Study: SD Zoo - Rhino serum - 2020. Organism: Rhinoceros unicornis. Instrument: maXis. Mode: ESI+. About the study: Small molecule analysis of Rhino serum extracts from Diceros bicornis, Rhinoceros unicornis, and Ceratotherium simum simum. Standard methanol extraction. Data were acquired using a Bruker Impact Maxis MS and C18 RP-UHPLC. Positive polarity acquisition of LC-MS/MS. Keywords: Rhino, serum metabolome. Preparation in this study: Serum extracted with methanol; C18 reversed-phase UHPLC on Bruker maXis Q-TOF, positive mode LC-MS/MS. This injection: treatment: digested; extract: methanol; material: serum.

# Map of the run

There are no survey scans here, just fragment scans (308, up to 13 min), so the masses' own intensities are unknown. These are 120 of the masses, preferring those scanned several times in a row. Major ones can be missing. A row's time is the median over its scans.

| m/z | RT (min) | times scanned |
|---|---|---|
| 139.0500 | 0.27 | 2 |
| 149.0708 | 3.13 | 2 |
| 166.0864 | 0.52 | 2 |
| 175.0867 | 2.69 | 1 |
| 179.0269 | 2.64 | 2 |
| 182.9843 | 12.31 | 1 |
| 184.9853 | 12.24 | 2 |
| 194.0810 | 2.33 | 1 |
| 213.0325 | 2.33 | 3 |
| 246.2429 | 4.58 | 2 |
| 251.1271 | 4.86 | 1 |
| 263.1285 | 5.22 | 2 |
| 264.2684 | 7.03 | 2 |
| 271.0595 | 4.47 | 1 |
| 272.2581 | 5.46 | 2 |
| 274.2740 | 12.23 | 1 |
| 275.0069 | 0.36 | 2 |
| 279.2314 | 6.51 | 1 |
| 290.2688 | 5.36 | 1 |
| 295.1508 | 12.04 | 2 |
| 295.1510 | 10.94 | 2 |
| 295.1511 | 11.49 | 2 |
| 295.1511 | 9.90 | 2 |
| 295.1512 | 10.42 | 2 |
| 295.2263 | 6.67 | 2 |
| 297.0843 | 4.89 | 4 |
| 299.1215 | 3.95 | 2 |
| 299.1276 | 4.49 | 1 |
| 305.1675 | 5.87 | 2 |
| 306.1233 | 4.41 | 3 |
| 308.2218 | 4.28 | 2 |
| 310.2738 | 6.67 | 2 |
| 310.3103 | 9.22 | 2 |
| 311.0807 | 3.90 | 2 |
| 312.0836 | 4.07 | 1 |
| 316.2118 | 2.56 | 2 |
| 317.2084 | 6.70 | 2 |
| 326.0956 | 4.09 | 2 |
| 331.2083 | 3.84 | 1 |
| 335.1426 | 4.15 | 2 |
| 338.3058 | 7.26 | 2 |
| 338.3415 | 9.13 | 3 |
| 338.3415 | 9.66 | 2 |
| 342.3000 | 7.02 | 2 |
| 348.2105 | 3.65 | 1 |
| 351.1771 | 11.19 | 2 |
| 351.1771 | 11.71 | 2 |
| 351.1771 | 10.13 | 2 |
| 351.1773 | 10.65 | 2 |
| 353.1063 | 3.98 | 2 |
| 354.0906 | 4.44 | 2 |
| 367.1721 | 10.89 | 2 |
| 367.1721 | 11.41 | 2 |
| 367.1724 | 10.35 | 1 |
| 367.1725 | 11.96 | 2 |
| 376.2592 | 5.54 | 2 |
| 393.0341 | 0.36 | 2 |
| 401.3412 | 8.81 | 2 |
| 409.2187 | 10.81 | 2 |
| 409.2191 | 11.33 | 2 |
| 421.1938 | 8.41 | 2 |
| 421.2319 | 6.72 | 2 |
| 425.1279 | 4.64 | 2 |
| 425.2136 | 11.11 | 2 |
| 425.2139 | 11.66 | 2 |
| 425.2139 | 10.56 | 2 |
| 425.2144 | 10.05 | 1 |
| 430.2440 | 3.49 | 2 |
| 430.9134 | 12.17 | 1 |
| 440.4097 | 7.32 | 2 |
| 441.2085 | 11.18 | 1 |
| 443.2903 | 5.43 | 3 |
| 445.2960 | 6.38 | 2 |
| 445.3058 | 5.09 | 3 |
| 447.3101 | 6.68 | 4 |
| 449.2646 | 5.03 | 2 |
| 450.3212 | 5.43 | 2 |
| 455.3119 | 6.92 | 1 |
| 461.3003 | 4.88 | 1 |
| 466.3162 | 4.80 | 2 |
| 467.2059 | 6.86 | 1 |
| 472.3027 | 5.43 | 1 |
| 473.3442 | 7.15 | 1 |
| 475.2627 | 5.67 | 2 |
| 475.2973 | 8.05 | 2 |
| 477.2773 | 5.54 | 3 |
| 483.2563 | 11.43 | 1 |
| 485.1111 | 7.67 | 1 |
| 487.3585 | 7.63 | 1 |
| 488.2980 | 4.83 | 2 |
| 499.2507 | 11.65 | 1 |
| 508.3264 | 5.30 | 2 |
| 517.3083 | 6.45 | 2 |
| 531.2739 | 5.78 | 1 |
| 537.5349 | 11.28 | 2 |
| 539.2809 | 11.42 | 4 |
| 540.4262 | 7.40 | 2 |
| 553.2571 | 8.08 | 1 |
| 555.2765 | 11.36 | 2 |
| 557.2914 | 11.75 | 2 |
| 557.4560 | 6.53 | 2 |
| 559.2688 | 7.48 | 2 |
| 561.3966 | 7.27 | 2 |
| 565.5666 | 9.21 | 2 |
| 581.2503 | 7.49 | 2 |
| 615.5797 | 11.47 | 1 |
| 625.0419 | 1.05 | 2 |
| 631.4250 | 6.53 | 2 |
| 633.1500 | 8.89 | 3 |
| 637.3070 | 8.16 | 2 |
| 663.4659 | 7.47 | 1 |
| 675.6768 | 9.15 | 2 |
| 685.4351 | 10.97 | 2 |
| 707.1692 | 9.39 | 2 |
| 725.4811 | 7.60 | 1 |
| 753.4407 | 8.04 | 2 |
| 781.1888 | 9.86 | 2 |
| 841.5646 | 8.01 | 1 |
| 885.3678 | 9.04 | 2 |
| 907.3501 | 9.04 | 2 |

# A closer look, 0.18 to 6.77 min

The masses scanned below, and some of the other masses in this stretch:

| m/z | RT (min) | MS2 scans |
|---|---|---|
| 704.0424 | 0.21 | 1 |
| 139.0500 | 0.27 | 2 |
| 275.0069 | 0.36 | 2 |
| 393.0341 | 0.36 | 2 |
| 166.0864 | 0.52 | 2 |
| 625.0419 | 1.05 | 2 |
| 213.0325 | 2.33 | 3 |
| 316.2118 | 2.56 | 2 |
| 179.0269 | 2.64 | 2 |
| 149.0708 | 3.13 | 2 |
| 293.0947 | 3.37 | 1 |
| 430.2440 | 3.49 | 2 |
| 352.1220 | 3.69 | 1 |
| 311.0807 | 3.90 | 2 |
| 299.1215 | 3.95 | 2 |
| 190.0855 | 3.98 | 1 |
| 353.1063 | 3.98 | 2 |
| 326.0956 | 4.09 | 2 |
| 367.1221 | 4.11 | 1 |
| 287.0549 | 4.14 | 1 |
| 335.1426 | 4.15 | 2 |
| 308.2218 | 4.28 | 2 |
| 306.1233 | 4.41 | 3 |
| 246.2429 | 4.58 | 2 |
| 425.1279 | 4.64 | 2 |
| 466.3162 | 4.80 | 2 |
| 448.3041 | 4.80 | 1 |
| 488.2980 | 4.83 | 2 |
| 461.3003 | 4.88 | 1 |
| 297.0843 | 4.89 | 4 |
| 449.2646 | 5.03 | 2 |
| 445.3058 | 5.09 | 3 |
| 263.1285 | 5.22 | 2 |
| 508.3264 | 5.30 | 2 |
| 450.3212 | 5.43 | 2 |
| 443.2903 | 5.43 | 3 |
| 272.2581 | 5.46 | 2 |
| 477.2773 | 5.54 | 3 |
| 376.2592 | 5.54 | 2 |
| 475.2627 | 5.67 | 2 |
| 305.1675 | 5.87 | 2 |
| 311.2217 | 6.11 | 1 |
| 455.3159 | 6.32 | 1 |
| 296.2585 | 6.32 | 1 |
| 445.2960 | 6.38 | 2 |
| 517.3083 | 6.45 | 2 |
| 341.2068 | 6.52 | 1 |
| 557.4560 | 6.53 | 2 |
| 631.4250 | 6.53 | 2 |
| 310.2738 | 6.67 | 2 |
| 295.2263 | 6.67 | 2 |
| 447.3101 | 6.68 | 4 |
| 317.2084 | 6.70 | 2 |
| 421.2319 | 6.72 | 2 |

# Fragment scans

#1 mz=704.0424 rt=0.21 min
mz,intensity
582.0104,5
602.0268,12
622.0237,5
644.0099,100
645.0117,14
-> Formula only (level 4): C19H21ClF3N3O20, [M+H]+.

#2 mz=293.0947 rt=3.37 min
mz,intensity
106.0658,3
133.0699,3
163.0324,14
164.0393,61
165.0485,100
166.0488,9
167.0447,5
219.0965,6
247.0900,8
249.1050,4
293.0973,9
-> Ion C14H17N2O3S+, likely [M+H]+ of C14H16N2O3S; structure open. Likely class: Benzimidazoles.
Chance of each structure for C14H16N2O3S [M+H]+:
- Cc1ccc2nc(SCC3CCC(C(=O)O)O3)[nH]c2c1, p=36%
- something else, p=64%

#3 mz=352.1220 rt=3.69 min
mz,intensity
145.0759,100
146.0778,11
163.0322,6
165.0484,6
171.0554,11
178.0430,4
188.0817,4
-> Tentative formulas, best first: C18H18N5OS+ 0.16. Small ions: 145.0759 C9H9N2+.

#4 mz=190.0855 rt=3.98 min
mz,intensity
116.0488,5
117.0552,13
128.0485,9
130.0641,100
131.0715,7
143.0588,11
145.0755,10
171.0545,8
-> Losses from the precursor: C2H4O2 to 130.0641. Small ions: 117.0552 C5H9O3+.

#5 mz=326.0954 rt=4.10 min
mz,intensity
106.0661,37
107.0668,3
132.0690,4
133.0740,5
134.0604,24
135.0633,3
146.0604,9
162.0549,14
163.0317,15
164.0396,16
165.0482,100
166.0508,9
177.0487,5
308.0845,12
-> Peaks explained: 165.0482 C8H9N2S+, 134.0604 C8H8NO+, 106.0661 C7H8N+. Ion C17H16N3O2S+, likely [M+H]+ of C17H15N3O2S; structure open.

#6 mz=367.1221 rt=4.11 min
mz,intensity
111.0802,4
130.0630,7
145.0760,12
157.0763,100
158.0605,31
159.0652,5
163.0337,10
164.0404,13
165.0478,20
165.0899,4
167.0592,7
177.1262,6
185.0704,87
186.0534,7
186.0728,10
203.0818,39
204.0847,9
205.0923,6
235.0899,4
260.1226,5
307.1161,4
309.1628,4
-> Ion formula C19H19N4O2S+; adduct and structure open. This ion alone may not settle the call.

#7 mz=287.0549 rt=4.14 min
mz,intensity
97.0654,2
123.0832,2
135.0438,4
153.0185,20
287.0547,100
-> Fragments: 153.0185 C7H5O4+, 135.0438 C8H7O2+. Ion formula C15H11O6+; adduct and structure open.

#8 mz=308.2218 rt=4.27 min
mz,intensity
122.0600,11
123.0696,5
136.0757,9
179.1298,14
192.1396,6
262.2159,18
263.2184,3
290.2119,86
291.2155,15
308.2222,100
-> Peaks explained: 290.2119 C18H28NO2+, 262.2159 C17H28NO+, 122.0600 C7H8NO+. Ion C18H30NO3+, likely [M+H]+ of C18H29NO3; structure open. Likely class: Pyridines and derivatives.

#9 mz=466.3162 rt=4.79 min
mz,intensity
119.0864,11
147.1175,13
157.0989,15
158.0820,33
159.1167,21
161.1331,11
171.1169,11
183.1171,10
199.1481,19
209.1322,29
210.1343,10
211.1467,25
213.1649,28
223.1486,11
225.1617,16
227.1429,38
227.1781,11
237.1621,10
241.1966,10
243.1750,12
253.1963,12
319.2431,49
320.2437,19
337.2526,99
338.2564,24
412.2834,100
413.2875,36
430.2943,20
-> Fragments: 412.2834 C26H38NO3+, 337.2526 C24H33O+. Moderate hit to glycocholic acid, CC(CCC(=O)NCC(=O)O)C1CCC2C3C(O)CC4CC(O)CCC4(C)C3CC(O)C12C; C26H43NO6 as [M+H]+. The formula is firmer than the structure. Ambiguous: glycohyocholic acid (CC(CCC(=O)NCC(=O)O)C1CCC2C3C(O)C(O)C4CC(O)CCC4(C)C3CCC12C) fits too. Class: Lipids and lipid-like molecules > Steroids and steroid derivatives.

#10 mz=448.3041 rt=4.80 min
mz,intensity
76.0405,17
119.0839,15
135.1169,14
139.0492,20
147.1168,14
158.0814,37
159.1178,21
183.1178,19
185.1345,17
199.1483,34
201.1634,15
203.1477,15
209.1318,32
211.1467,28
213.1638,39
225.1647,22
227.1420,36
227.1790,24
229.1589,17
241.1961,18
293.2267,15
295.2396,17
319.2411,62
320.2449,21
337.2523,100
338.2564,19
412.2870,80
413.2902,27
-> Elutes with scan 9, and the two masses fit one molecule, C26H43NO6, as [M+H]+ there and [M+H-H2O]+ here. Peaks explained: 337.2523 C24H33O+, 319.2411 C24H31+, 213.1638 C16H21+, 158.0814 C7H12NO3+. glycocholic acid, C26H43NO6, [M+H-H2O]+, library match (level 2). SMILES CC(CCC(=O)NCC(=O)O)C1CCC2C3C(O)CC4CC(O)CCC4(C)C3CC(O)C12C. Belongs to Lipids and lipid-like molecules / Steroids and steroid derivatives.

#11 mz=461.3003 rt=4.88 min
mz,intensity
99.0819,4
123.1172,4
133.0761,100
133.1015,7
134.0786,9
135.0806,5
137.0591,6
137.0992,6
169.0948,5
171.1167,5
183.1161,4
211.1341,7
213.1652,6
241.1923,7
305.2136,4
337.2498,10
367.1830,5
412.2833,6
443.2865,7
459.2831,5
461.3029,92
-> Small ions: 133.1015 C10H13+, 133.0761 C8H9N2+.

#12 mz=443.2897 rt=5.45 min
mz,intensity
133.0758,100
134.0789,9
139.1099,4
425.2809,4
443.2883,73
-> Tentative formulas, best first: C26H39N2O4+ 0.88. Top candidate: [M+H]+ of C26H38N2O4. Small ions: 133.0758 C8H9N2+.

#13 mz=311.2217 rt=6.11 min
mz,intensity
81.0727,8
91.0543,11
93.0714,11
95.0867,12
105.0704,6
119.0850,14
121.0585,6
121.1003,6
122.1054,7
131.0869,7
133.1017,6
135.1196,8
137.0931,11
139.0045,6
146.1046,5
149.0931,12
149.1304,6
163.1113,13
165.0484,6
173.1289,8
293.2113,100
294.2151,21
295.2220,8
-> Ion C18H31O4+, likely [M+H]+ of C18H30O4; structure open.

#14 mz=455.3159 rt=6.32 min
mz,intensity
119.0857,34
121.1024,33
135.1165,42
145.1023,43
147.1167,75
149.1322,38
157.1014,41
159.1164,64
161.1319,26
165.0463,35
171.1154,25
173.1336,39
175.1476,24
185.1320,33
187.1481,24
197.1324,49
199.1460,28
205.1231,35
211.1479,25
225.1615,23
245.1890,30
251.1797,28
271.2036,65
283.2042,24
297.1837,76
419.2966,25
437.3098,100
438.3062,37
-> Assigned product ions: 197.1324 C15H17+, 159.1164 C12H15+, 157.1014 C12H13+, 149.1322 C11H17+, 147.1167 C11H15+, 135.1165 C10H15+. Best ion formula, uncertain: C29H43O4+.

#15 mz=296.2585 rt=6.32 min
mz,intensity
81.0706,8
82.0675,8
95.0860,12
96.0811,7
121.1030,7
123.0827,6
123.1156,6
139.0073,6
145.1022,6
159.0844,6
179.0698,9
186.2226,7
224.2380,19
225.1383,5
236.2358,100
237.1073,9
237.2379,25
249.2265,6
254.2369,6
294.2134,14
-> Small ions: 96.0811 C6H10N+, 95.0860 C7H11+.

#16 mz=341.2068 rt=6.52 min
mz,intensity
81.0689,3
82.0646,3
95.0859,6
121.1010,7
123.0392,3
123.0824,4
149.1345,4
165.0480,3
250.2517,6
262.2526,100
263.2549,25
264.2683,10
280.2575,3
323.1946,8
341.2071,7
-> Best ion formula, uncertain: C17H29N2O5+. This spectrum alone may not be enough to confirm it. Much of the strong signal is not assigned to this ion.

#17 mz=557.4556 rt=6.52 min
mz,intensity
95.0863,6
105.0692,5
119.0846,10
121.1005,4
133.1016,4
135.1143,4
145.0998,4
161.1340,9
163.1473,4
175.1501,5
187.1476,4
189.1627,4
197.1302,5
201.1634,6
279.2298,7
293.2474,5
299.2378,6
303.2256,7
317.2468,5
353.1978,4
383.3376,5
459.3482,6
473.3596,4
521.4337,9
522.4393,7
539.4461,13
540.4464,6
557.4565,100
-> Best ion formula, uncertain: C36H61O4+. A better scan would help confirm this.

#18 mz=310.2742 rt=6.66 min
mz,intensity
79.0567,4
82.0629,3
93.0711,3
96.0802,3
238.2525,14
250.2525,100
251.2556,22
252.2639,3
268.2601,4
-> Tentative formulas, best first: C19H36NO2+ 0.55. Assuming C19H36NO2+: fragments: 250.2525 C17H32N+, 238.2525 C16H32N+. Losses from the precursor: C2H4O2 to 250.2525.

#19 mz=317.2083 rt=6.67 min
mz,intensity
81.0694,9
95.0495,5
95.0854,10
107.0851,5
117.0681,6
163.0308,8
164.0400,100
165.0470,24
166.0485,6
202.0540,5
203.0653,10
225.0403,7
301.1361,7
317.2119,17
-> Best ion formula, uncertain: C18H30NaO3+. A better scan would help confirm this. Much of the strong signal is not assigned to this ion.

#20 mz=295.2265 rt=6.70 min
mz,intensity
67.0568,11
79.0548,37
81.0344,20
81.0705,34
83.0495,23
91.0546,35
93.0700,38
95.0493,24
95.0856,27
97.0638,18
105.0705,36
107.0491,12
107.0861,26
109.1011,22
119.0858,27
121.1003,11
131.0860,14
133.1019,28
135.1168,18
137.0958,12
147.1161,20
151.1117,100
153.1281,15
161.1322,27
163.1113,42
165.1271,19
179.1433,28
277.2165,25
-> Fragments: 163.1113 C11H15O+, 151.1117 C10H15O+. Ion C18H31O3+, likely [M+H]+ of C18H30O3; structure open.

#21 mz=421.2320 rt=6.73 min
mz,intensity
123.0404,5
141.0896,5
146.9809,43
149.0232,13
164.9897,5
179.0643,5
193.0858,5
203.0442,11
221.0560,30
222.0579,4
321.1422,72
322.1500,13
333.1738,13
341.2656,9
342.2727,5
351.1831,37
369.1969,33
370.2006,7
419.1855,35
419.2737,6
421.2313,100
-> Ion formula C18H39NaO7P+; adduct and structure open. A better scan would help confirm this.

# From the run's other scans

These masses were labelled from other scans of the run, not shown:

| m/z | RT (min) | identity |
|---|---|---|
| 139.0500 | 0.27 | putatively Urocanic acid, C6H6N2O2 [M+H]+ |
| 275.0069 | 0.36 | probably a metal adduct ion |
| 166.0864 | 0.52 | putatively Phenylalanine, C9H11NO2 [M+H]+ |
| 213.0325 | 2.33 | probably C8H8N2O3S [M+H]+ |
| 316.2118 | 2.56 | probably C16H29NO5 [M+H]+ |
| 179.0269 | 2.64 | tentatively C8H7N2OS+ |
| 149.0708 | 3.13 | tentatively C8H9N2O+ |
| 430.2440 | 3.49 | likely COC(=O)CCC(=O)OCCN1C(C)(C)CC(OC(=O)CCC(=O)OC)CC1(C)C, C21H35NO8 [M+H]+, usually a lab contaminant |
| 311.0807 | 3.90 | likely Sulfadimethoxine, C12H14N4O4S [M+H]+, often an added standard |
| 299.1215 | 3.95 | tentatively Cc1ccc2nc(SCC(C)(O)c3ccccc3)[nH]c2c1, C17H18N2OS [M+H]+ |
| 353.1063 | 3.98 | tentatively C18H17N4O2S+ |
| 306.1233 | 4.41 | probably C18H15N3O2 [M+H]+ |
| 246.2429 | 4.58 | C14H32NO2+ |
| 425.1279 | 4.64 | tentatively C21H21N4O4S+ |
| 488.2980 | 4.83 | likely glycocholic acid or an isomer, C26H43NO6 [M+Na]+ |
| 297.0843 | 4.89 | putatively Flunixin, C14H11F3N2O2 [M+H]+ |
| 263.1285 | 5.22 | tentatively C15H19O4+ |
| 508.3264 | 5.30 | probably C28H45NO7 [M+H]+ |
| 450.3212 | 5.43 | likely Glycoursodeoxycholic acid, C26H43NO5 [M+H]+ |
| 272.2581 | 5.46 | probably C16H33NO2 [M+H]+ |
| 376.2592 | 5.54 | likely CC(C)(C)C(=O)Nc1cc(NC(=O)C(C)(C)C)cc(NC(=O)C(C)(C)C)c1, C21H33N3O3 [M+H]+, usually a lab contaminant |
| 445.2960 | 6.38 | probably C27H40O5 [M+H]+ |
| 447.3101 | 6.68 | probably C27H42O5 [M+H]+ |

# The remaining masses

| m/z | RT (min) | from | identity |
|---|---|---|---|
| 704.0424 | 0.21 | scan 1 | probably C19H21ClF3N3O20 [M+H]+ |
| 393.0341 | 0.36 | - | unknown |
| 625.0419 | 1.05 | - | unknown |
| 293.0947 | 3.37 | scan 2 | probably C14H16N2O3S [M+H]+ |
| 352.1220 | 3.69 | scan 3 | unknown |
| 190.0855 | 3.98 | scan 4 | unknown |
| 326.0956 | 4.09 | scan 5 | probably C17H15N3O2S [M+H]+ |
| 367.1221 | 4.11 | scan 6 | probably C19H19N4O2S+ |
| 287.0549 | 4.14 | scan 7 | C15H11O6+ |
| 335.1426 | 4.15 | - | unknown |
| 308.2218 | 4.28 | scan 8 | probably C18H29NO3 [M+H]+ |
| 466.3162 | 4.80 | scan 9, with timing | probably [M+H]+ of the molecule that gives 488.2980 (likely glycocholic acid or an isomer) |
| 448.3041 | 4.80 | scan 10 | putatively glycocholic acid, C26H43NO6 [M+H-H2O]+ |
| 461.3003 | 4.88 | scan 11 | unknown |
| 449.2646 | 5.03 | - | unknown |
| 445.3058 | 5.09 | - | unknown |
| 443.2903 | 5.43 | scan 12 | unknown |
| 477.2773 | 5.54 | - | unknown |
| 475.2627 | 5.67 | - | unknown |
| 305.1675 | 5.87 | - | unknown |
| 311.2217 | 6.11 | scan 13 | probably C18H30O4 [M+H]+ |
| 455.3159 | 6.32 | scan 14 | tentatively C29H43O4+ |
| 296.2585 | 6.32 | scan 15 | unknown |
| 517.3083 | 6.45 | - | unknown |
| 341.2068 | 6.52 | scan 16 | tentatively C17H29N2O5+ (the spectrum may be mixed) |
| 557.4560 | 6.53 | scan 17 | tentatively C36H61O4+ |
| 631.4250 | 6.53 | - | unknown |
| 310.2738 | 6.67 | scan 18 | unknown |
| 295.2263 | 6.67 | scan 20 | probably C18H30O3 [M+H]+ |
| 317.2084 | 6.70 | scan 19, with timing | probably [M+Na]+ of the molecule that gives 295.2263 (C18H30O3) |
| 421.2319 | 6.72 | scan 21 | probably C18H39NaO7P+ |

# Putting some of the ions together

- At 4.83 min, 2 masses probably come from one molecule, likely glycocholic acid or an isomer (C26H43NO6): 488.2980 [M+Na]+ and 466.3162 [M+H]+.
- At 6.67 min, 2 masses probably come from one molecule, C18H30O3: 295.2263 [M+H]+ and 317.2084 [M+Na]+.